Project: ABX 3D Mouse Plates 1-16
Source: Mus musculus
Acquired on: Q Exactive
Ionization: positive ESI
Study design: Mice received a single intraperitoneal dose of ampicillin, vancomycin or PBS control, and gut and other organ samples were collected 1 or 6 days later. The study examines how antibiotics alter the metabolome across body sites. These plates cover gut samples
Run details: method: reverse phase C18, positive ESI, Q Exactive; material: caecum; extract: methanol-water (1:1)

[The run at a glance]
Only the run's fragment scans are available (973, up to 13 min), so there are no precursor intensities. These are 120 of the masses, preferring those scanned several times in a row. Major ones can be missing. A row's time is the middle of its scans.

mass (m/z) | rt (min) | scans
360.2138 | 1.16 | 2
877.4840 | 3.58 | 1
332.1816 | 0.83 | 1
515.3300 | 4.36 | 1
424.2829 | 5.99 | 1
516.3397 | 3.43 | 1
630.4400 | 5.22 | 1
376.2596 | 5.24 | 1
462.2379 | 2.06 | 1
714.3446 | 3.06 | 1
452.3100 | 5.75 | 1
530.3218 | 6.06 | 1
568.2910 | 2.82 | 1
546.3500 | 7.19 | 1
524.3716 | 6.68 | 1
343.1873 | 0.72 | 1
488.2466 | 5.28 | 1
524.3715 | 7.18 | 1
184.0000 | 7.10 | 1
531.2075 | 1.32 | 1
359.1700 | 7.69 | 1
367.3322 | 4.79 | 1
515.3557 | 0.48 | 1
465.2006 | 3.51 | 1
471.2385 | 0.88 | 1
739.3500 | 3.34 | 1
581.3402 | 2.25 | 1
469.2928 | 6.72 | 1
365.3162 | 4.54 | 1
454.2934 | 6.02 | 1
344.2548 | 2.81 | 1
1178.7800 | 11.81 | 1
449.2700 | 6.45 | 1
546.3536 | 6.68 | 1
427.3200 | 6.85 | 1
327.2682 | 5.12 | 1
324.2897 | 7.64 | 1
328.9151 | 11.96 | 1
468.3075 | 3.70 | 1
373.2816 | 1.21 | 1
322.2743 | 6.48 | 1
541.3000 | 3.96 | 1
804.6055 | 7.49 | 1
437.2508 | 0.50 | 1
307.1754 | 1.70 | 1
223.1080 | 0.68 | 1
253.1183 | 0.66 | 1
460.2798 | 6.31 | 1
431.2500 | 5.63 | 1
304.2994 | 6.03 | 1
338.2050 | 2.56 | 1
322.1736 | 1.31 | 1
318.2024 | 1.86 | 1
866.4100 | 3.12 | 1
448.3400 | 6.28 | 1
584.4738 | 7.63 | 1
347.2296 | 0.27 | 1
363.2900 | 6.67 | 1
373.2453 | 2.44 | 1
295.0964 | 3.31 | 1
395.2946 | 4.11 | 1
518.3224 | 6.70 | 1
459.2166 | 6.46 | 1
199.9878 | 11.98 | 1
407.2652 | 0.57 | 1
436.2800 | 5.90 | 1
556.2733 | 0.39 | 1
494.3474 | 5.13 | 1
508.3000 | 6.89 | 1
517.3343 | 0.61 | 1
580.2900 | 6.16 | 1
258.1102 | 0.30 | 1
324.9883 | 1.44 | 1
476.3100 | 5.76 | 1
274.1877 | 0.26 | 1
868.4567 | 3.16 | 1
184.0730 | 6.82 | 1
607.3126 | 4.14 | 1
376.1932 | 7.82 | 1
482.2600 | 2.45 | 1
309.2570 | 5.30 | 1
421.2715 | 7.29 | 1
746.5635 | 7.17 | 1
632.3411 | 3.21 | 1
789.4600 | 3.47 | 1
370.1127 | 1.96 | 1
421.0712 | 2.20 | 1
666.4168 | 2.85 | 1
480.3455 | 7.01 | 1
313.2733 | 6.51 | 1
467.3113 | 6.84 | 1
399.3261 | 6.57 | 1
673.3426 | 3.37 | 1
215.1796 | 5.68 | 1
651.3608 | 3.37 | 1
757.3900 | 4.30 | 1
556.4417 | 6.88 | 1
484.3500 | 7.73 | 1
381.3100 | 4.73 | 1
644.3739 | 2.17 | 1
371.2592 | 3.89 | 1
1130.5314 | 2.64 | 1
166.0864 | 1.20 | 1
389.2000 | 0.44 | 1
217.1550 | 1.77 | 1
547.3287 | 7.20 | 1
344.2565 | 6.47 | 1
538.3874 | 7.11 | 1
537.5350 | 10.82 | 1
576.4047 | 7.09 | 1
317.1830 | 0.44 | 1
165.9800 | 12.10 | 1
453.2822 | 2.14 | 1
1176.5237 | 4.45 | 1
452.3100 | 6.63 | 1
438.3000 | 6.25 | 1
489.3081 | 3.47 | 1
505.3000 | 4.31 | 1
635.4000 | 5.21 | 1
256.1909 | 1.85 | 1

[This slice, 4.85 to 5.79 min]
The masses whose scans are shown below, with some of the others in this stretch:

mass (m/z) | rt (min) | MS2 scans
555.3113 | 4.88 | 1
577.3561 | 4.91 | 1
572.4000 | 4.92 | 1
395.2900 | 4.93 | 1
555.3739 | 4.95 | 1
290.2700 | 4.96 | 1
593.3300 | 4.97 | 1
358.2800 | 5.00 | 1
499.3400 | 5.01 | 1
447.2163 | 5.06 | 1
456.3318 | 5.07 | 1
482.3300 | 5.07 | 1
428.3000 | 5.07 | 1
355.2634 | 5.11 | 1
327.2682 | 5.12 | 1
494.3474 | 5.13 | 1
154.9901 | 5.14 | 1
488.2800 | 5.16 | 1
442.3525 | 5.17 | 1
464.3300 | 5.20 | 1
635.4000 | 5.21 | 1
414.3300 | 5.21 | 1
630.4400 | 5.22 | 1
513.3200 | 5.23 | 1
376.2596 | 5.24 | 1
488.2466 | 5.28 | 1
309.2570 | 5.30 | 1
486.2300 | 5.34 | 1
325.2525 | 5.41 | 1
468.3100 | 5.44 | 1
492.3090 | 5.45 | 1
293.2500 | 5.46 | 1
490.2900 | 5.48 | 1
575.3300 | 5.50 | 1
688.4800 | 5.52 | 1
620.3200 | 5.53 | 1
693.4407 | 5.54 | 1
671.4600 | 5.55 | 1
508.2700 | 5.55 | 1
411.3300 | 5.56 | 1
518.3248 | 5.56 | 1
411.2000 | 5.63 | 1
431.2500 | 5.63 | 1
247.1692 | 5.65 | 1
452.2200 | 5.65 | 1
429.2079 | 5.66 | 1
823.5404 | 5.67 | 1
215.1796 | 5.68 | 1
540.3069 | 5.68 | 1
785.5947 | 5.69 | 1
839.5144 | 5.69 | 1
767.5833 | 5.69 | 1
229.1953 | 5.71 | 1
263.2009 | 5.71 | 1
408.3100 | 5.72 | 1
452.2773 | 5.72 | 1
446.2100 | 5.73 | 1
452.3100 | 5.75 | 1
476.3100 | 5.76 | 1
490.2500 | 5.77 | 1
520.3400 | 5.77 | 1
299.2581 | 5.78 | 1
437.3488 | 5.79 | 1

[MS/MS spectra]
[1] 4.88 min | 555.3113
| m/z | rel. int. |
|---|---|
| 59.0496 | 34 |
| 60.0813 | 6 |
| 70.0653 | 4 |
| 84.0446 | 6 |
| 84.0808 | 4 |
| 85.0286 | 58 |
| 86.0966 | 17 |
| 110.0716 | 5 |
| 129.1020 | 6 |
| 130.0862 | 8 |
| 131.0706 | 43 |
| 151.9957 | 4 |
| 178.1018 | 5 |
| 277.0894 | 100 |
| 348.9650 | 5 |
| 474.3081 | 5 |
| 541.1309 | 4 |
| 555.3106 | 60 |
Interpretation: Fragments with one fitting formula: 131.0706 C6H11O3+, 86.0966 C5H12N+, 85.0286 C4H5O2+, 60.0813 C3H10N+, 59.0496 C3H7O+. Commonly read as 86.0966 (leucine or isoleucine immonium), 85.0286 (the acylcarnitine marker), though other structures fit. No formula scored well. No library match.

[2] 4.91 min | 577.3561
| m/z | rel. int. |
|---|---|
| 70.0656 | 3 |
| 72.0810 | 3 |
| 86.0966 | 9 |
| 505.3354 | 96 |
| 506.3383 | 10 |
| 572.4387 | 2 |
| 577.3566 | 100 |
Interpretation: [M+Na]+ of C27H54O11; best candidate, uncertain: CCCCCCCCOCCOCCOCCOCCOCCOCCOCCOCCOCCC(=O)O. Confidence 0.51.
Ranked candidates for C27H54O11 [M+Na]+: 51% CCCCCCCCOCCOCCOCCOCCOCCOCCOCCOCCOCCC(=O)O | 49% none of these

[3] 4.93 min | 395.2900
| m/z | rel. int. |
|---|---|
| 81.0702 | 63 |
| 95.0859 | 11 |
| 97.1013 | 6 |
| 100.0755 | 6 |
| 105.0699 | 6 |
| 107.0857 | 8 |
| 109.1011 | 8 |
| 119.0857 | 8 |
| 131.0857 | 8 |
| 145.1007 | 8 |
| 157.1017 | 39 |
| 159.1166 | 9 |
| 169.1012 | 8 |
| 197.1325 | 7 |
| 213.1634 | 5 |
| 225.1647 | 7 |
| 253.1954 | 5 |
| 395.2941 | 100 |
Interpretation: Fragments with one fitting formula: 159.1166 C12H15+, 157.1017 C12H13+, 109.1011 C8H13+, 95.0859 C7H11+, 81.0702 C6H9+. Formula candidates: C22H39N2O4+ 0.69. If right, neutral C22H38N2O4, [M+H]+. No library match.

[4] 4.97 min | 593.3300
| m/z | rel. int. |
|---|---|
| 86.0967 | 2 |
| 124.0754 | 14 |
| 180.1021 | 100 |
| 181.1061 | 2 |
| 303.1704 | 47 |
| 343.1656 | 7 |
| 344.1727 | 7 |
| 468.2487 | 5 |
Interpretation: Appears at about the same time as scan 2, and the two masses fit one molecule, C27H54O11, as [M+Na]+ there and [M+K]+ here. From this scan alone: [M+H]+ of C33H44N4O6; best candidate, uncertain: Urobilinogen, CCC1=C(C)C(Cc2[nH]c(Cc3[nH]c(CC4NC(=O)C(C)=C4CC)c(C)c3CCC(=O)O)c(CCC(=O)O)c2C)NC1=O. Confidence 0.70. Likely class: Tetrapyrroles and derivatives.
Ranked candidates for C33H44N4O6 [M+H]+: 70% Urobilinogen, CCC1=C(C)C(Cc2[nH]c(Cc3[nH]c(CC4NC(=O)C(C)=C4CC)c(C)c3CCC(=O)O)c(CCC(=O)O)c2C)NC1=O | 6% CCC1=C(C)C(Cc2[nH]c(Cc3[nH]c(CC4NC(=O)C(CC)=C4C)c(C)c3CCC(=O)O)c(CCC(=O)O)c2C)NC1=O | 24% none of these

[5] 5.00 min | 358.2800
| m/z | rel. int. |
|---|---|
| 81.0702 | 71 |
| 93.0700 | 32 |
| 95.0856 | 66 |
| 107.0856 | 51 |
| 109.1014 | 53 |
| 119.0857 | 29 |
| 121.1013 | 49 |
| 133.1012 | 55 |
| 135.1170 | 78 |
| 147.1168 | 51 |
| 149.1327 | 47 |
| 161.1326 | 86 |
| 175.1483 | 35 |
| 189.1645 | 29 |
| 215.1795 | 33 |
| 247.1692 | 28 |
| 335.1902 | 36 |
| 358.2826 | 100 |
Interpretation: Fragments with one fitting formula: 135.1170 C10H15+, 133.1012 C10H13+, 109.1014 C8H13+, 95.0856 C7H11+, 81.0702 C6H9+. No formula scored well. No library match.

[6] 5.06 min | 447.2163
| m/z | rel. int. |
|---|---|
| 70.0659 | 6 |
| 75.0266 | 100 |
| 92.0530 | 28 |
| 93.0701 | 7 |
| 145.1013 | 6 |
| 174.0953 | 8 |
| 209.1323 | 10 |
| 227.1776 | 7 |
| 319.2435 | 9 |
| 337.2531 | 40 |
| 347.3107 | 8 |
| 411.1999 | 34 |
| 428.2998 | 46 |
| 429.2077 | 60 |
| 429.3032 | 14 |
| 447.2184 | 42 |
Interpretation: Mass differences fit H2O to 429.2077. Fragments with one fitting formula: 145.1013 C11H13+, 93.0701 C7H9+, 70.0659 C4H8N+. No formula scored well. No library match.

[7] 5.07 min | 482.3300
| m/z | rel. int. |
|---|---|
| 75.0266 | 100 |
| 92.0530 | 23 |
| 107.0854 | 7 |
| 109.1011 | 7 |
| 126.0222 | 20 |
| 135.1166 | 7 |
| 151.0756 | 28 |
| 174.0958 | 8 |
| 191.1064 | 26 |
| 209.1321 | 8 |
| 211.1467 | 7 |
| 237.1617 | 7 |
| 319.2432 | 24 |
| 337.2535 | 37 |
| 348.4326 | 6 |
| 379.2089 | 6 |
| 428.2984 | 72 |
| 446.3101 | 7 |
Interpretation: Mass differences fit 3 H2O to 428.2984. [M+H]+ of C27H47NO4S; a weak lead is CSCCNC(=O)CCC(C)C1CCC2C3C(O)CC4CC(O)CCC4(C)C3CC(O)C12C or something close to it. Confidence 0.52. Likely class: Steroids and steroid derivatives.
Ranked candidates for C27H47NO4S [M+H]+: 40% CSCCNC(=O)CCC(C)C1CCC2C3C(O)CC4CC(O)CCC4(C)C3CC(O)C12C | 13% CSCCNC(=O)CCC(C)C1CCC2C3C(O)C(O)C4CC(O)CCC4(C)C3CCC12C | 47% none of these

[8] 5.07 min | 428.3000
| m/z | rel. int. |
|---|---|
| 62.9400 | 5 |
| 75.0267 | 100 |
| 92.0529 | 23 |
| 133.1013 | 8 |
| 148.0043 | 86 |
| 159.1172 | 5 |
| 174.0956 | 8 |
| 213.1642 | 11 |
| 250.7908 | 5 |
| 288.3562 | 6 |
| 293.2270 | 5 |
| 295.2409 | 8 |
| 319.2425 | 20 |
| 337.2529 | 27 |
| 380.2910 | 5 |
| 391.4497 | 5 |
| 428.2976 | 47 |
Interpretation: The ion is C23H42NO6+. A better scan would help confirm this. Some main peaks are unassigned, so the spectrum may be mixed.

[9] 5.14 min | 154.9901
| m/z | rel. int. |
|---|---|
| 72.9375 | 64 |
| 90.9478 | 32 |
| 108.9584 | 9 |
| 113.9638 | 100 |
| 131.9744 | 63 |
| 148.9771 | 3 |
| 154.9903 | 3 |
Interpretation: Likely inorganic or metal-containing ion. Confidence 0.80.

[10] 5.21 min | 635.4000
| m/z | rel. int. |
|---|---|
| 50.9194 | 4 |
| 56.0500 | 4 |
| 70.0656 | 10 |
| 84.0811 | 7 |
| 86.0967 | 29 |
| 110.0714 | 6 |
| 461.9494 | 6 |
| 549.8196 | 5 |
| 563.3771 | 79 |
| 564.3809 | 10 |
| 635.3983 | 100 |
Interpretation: Fragments with one fitting formula: 110.0714 C5H8N3+, 86.0967 C5H12N+, 84.0811 C5H10N+, 70.0656 C4H8N+, 56.0500 C3H6N+. Commonly read as 86.0967 (leucine or isoleucine immonium), though other structures fit. No formula scored well. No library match.

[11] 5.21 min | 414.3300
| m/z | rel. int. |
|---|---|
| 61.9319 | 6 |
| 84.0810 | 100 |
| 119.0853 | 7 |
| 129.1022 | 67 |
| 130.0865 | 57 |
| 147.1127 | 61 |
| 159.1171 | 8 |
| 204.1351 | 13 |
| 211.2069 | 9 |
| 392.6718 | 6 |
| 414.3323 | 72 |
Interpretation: Fragments with one fitting formula: 159.1171 C12H15+, 147.1127 C6H15N2O2+, 130.0865 C6H12NO2+, 119.0853 C9H11+, 84.0810 C5H10N+. Commonly read as 84.0810 (lysine or pipecolate immonium), though other structures fit. No formula scored well. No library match.

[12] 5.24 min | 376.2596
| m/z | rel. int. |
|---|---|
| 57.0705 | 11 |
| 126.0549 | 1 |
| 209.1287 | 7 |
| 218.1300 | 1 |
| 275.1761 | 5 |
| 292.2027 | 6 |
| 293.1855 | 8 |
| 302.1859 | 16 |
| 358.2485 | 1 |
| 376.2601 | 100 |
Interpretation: Likely CC(C)(C)C(=O)Nc1cc(NC(=O)C(C)(C)C)cc(NC(=O)C(C)(C)C)c1 (C21H33N3O3, [M+H]+). Confidence 0.76. Likely class: Benzene and substituted derivatives.
Ranked candidates for C21H33N3O3 [M+H]+: 76% CC(C)(C)C(=O)Nc1cc(NC(=O)C(C)(C)C)cc(NC(=O)C(C)(C)C)c1 | 24% none of these

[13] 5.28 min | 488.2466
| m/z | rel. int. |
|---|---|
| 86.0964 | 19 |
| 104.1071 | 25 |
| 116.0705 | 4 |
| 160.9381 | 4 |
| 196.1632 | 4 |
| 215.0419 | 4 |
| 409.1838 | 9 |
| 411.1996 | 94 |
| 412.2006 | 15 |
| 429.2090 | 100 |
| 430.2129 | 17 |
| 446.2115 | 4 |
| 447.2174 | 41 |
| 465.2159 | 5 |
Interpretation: Fragments with one fitting formula: 104.1071 C5H14NO+, 86.0964 C5H12N+. Commonly read as 104.1071 (choline), 86.0964 (leucine or isoleucine immonium), though other structures fit. No formula scored well. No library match.

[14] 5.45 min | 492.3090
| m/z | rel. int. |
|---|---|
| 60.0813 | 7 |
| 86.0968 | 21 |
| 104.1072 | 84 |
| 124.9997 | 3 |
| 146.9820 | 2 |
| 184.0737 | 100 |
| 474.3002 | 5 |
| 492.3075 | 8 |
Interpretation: Tentatively the lipid LPC 16:2 (C24H46NO7P, [M+H]+). Confidence 0.67.

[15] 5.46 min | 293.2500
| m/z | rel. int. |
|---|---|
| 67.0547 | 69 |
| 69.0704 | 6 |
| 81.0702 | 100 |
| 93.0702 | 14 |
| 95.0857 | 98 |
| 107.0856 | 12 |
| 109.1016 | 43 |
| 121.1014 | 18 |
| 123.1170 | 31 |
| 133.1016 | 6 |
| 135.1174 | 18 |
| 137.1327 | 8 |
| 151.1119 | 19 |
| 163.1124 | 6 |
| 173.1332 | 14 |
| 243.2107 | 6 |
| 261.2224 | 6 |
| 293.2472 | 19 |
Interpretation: Ion C19H33O2+, likely [M+H]+ of C19H32O2; structure open. Confidence 0.70.

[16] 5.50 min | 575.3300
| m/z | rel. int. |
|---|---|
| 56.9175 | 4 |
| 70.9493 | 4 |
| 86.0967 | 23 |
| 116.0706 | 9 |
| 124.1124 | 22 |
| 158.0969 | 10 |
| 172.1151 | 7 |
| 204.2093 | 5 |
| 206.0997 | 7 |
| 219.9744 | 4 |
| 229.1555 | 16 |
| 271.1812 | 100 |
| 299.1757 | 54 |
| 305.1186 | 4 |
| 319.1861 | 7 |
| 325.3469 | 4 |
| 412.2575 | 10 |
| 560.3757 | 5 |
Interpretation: Fragments with one fitting formula: 158.0969 C11H12N+, 124.1124 C8H14N+, 116.0706 C5H10NO2+, 86.0967 C5H12N+. Commonly read as 86.0967 (leucine or isoleucine immonium), though other structures fit. No formula scored well. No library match.

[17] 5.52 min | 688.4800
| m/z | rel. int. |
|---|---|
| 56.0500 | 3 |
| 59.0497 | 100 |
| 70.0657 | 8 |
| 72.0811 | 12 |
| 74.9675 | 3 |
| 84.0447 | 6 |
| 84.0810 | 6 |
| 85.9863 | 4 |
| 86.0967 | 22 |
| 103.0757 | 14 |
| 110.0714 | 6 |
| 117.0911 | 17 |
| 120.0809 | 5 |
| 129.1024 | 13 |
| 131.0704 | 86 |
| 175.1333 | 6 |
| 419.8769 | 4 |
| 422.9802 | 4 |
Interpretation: Fragments with one fitting formula: 131.0704 C6H11O3+, 117.0911 C6H13O2+, 103.0757 C5H11O2+, 86.0967 C5H12N+, 59.0497 C3H7O+. Commonly read as 86.0967 (leucine or isoleucine immonium), though other structures fit. No formula scored well. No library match.

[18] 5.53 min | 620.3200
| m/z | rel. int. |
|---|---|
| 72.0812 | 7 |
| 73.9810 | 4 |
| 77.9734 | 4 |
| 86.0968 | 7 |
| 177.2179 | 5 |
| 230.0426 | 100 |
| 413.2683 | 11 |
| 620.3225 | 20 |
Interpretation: Fragments with one fitting formula: 86.0968 C5H12N+, 72.0812 C4H10N+. Formula candidates: C29H51NO11P+ 0.66. If right, neutral C29H50NO11P, [M+H]+. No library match.

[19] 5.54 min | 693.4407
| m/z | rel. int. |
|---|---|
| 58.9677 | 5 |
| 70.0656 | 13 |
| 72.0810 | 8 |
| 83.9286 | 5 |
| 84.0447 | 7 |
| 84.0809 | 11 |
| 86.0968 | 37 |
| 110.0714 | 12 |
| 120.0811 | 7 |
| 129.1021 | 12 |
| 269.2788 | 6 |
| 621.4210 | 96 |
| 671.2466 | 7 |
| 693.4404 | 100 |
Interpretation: Fragments with one fitting formula: 110.0714 C5H8N3+, 86.0968 C5H12N+, 84.0809 C5H10N+, 72.0810 C4H10N+, 70.0656 C4H8N+. Commonly read as 86.0968 (leucine or isoleucine immonium), though other structures fit. No formula scored well. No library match.

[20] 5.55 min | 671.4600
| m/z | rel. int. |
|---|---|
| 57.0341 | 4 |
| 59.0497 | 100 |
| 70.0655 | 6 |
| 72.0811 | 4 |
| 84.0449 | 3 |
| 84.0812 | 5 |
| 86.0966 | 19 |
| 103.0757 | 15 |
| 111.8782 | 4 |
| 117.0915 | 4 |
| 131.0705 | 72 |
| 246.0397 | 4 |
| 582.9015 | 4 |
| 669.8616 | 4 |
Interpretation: Fragments with one fitting formula: 131.0705 C6H11O3+, 103.0757 C5H11O2+, 86.0966 C5H12N+, 70.0655 C4H8N+, 59.0497 C3H7O+. Commonly read as 86.0966 (leucine or isoleucine immonium), though other structures fit. Formula candidates: C32H68N2O10P+ 0.22; C34H63N4O9+ 0.14. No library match.

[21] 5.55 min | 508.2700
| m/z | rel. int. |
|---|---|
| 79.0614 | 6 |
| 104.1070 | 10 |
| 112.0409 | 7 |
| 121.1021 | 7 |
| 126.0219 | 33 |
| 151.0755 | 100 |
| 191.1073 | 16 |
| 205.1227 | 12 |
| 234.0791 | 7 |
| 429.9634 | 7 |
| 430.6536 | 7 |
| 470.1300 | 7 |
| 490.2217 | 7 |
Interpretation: Ion C27H42NO6S+, likely [M+H]+ of C27H41NO6S; structure open. A better scan would help confirm this. Confidence 0.73.
Ranked candidates for C27H41NO6S [M+H]+: 15% CC(=CCCC1(C)CCc2cc(O)c(C)c(C)c2O1)CCC=C(C)CCC(=O)NCCS(=O)(=O)O (in silico) | 85% none of these

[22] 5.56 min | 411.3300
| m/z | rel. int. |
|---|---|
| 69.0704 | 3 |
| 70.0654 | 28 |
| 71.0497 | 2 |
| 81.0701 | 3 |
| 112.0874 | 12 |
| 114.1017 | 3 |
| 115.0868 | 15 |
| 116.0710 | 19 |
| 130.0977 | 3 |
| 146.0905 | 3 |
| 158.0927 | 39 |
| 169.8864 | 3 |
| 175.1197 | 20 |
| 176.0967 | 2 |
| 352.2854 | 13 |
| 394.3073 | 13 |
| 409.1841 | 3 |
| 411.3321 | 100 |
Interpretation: Fragments with one fitting formula: 158.0927 C6H12N3O2+, 130.0977 C5H12N3O+, 116.0710 C5H10NO2+, 115.0868 C5H11N2O+, 70.0654 C4H8N+. Commonly read as 70.0654 (proline immonium), though other structures fit. No formula scored well. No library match.

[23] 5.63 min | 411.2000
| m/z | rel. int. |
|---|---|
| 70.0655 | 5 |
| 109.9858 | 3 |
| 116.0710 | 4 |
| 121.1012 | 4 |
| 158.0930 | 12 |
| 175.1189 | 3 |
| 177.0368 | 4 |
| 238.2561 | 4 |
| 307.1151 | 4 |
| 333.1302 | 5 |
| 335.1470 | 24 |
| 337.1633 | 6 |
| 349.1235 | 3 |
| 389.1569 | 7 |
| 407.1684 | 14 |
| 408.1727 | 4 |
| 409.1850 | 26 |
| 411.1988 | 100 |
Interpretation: Fragments with one fitting formula: 121.1012 C9H13+, 116.0710 C5H10NO2+, 70.0655 C4H8N+. Commonly read as 70.0655 (proline immonium), though other structures fit. No formula scored well. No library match.

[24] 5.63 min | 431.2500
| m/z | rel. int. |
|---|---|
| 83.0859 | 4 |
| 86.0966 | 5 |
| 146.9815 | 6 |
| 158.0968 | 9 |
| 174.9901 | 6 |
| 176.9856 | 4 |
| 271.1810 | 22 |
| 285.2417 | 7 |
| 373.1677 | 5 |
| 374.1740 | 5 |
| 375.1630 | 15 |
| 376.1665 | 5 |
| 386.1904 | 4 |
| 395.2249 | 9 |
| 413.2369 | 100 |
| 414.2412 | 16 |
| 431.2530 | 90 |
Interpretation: Fragments with one fitting formula: 158.0968 C11H12N+, 86.0966 C5H12N+. No formula scored well. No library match.

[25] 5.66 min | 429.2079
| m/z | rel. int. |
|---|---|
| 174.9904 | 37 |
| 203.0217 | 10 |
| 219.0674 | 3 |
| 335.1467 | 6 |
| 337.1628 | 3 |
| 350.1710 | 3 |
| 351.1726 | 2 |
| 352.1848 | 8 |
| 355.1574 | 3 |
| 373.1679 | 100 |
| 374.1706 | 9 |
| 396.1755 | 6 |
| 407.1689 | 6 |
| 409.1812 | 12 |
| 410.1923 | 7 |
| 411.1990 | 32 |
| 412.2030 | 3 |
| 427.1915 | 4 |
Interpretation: Mass differences fit H2O to 411.1990. Best ion formula, uncertain: C26H26FN4O+. Another ion of the same compound would help confirm this.

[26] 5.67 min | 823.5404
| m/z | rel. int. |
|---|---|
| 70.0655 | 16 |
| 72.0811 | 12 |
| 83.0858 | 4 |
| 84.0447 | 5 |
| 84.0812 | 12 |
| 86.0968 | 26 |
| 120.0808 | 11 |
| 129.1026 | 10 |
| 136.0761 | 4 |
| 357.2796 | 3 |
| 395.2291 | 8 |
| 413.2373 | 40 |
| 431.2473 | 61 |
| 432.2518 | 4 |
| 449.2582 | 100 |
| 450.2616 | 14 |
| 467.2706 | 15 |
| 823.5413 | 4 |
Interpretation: Fragments with one fitting formula: 120.0808 C8H10N+, 86.0968 C5H12N+, 84.0812 C5H10N+, 72.0811 C4H10N+, 70.0655 C4H8N+. Commonly read as 86.0968 (leucine or isoleucine immonium), 70.0655 (proline immonium), though other structures fit. No formula scored well. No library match.

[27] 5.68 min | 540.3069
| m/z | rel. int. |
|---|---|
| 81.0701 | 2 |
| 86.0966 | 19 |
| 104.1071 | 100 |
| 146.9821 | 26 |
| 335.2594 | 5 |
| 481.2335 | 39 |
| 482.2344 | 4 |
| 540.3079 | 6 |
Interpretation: Mass differences fit C3H9N to 481.2335. Ion C26H48NNaO7P+, likely [M+Na]+ of C26H48NO7P; structure open. Confidence 0.99. Likely class: Glycerophospholipids.

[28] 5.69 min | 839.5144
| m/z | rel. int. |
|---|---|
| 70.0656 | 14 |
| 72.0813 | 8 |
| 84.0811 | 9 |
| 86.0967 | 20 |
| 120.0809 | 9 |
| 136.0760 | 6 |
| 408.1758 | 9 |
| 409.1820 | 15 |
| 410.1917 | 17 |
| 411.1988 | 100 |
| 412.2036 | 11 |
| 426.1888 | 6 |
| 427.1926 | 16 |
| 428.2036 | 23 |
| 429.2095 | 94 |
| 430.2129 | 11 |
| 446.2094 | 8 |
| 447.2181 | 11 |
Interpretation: Fragments with one fitting formula: 120.0809 C8H10N+, 86.0967 C5H12N+, 84.0811 C5H10N+, 72.0813 C4H10N+, 70.0656 C4H8N+. Commonly read as 86.0967 (leucine or isoleucine immonium), though other structures fit. No formula scored well. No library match.

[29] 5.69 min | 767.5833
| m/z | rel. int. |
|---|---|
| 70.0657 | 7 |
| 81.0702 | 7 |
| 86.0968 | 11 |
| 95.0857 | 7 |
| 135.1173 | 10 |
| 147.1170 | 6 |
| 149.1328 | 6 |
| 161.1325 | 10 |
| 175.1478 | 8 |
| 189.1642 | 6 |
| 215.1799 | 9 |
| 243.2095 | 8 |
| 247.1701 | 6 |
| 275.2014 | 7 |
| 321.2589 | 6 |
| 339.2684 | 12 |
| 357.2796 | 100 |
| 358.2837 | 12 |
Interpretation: Fragments with one fitting formula: 161.1325 C12H17+, 135.1173 C10H15+, 95.0857 C7H11+, 86.0968 C5H12N+, 70.0657 C4H8N+. No formula scored well. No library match.

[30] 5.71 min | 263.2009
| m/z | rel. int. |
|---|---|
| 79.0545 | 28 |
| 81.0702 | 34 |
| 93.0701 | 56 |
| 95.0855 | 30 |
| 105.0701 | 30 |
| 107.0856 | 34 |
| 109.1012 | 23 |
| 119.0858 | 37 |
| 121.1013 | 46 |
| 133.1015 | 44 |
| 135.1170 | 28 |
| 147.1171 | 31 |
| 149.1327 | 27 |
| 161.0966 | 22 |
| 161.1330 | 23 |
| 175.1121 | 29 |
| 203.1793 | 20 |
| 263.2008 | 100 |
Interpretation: Mass differences fit C2H4O2 to 203.1793. Tentatively the lipid FA 17:3;O (C17H28O3, [M+H-H2O]+). Confidence 0.68.

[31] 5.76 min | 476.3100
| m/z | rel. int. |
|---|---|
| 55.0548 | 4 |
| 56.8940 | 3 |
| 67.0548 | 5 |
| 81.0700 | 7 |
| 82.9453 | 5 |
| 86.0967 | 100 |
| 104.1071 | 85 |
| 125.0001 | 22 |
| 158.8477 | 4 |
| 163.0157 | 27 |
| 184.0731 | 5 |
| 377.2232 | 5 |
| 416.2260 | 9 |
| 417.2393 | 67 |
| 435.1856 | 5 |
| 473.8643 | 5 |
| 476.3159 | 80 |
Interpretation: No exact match. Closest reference: LPC O-16:1 ([M+Na]+ 502.3268), shifted by -26.0157 (-C2H2). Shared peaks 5, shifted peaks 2. Ion C22H48NNaO6P+, neutral C22H48NO6P. Treat the relationship as a lead only.

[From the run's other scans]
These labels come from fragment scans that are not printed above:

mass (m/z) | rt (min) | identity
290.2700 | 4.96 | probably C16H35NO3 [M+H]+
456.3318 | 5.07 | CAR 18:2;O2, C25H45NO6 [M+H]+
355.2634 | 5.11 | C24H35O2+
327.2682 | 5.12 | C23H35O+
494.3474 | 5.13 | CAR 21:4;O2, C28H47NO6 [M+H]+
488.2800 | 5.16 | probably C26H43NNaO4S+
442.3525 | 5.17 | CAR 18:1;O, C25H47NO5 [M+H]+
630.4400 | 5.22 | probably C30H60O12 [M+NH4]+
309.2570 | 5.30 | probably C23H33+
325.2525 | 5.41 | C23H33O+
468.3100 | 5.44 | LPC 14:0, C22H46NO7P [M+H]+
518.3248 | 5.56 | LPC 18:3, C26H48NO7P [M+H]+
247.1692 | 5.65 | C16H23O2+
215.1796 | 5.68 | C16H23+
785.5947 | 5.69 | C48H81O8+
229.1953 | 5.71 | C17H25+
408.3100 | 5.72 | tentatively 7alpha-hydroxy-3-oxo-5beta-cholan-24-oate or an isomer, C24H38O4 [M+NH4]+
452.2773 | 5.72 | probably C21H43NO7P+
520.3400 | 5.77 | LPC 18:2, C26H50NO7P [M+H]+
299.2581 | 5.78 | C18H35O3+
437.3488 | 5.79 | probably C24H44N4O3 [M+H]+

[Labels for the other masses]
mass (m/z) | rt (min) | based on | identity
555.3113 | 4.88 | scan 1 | unknown
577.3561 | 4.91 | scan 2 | tentatively CCCCCCCCOCCOCCOCCOCCOCCOCCOCCOCCOCCC(=O)O, C27H54O11 [M+Na]+, usually a lab contaminant
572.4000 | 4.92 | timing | probably [M+NH4]+ of the molecule that gives 577.3561 (tentatively CCCCCCCCOCCOCCOCCOCCOCCOCCOCCOCCOCCC(=O)O), usually a lab contaminant
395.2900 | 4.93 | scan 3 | unknown
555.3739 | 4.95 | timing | probably [M+H]+ of the molecule that gives 577.3561 (tentatively CCCCCCCCOCCOCCOCCOCCOCCOCCOCCOCCOCCC(=O)O), usually a lab contaminant
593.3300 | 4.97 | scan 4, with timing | tentatively Urobilinogen, C33H44N4O6 [M+H]+, though it may just be [M+K]+ of the molecule that gives 577.3561 (tentatively CCCCCCCCOCCOCCOCCOCCOCCOCCOCCOCCOCCC(=O)O), usually a lab contaminant
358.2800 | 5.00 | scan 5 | unknown
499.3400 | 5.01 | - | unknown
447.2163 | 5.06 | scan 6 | unknown
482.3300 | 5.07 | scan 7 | tentatively CSCCNC(=O)CCC(C)C1CCC2C3C(O)CC4CC(O)CCC4(C)C3CC(O)C12C or an isomer, C27H47NO4S [M+H]+
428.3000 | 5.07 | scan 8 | probably C23H42NO6+ (the spectrum may be mixed)
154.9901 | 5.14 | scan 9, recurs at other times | probably an inorganic or metal-containing ion (perhaps background, or a peak's tail)
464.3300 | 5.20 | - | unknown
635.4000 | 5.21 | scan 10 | unknown
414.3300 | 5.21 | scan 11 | unknown
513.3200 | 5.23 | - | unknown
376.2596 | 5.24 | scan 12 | likely CC(C)(C)C(=O)Nc1cc(NC(=O)C(C)(C)C)cc(NC(=O)C(C)(C)C)c1, C21H33N3O3 [M+H]+, usually a lab contaminant
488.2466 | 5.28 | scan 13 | unknown
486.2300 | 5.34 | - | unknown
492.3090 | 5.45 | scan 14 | tentatively LPC 16:2, C24H46NO7P [M+H]+
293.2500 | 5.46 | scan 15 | probably C19H32O2 [M+H]+
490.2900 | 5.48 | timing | probably [M+Na]+ of the molecule that gives 468.3100 (LPC 14:0)
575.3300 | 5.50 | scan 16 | unknown
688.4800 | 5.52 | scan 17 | unknown
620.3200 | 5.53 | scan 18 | unknown
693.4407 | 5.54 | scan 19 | unknown
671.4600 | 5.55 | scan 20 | unknown
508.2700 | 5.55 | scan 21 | probably C27H41NO6S [M+H]+
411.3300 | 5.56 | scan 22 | unknown
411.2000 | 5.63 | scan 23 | unknown
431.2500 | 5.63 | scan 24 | unknown
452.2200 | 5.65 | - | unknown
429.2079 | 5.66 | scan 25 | tentatively C26H26FN4O+
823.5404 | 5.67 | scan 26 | unknown
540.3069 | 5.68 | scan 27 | probably C26H48NO7P [M+Na]+
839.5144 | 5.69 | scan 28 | unknown
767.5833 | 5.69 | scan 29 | unknown
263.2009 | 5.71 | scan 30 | tentatively FA 17:3;O, C17H28O3 [M+H-H2O]+
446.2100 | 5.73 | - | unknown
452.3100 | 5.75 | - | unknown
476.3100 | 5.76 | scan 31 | probably C22H48NO6P [M+Na]+
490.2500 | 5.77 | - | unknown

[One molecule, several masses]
- At 4.91 min, 3 masses probably come from one molecule, tentatively CCCCCCCCOCCOCCOCCOCCOCCOCCOCCOCCOCCC(=O)O (C27H54O11), usually a lab contaminant: 577.3561 [M+Na]+, 555.3739 [M+H]+ and 572.4000 [M+NH4]+.
- At 5.44 min, 2 masses probably come from one molecule, LPC 14:0 (C22H46NO7P): 468.3100 [M+H]+ and 490.2900 [M+Na]+.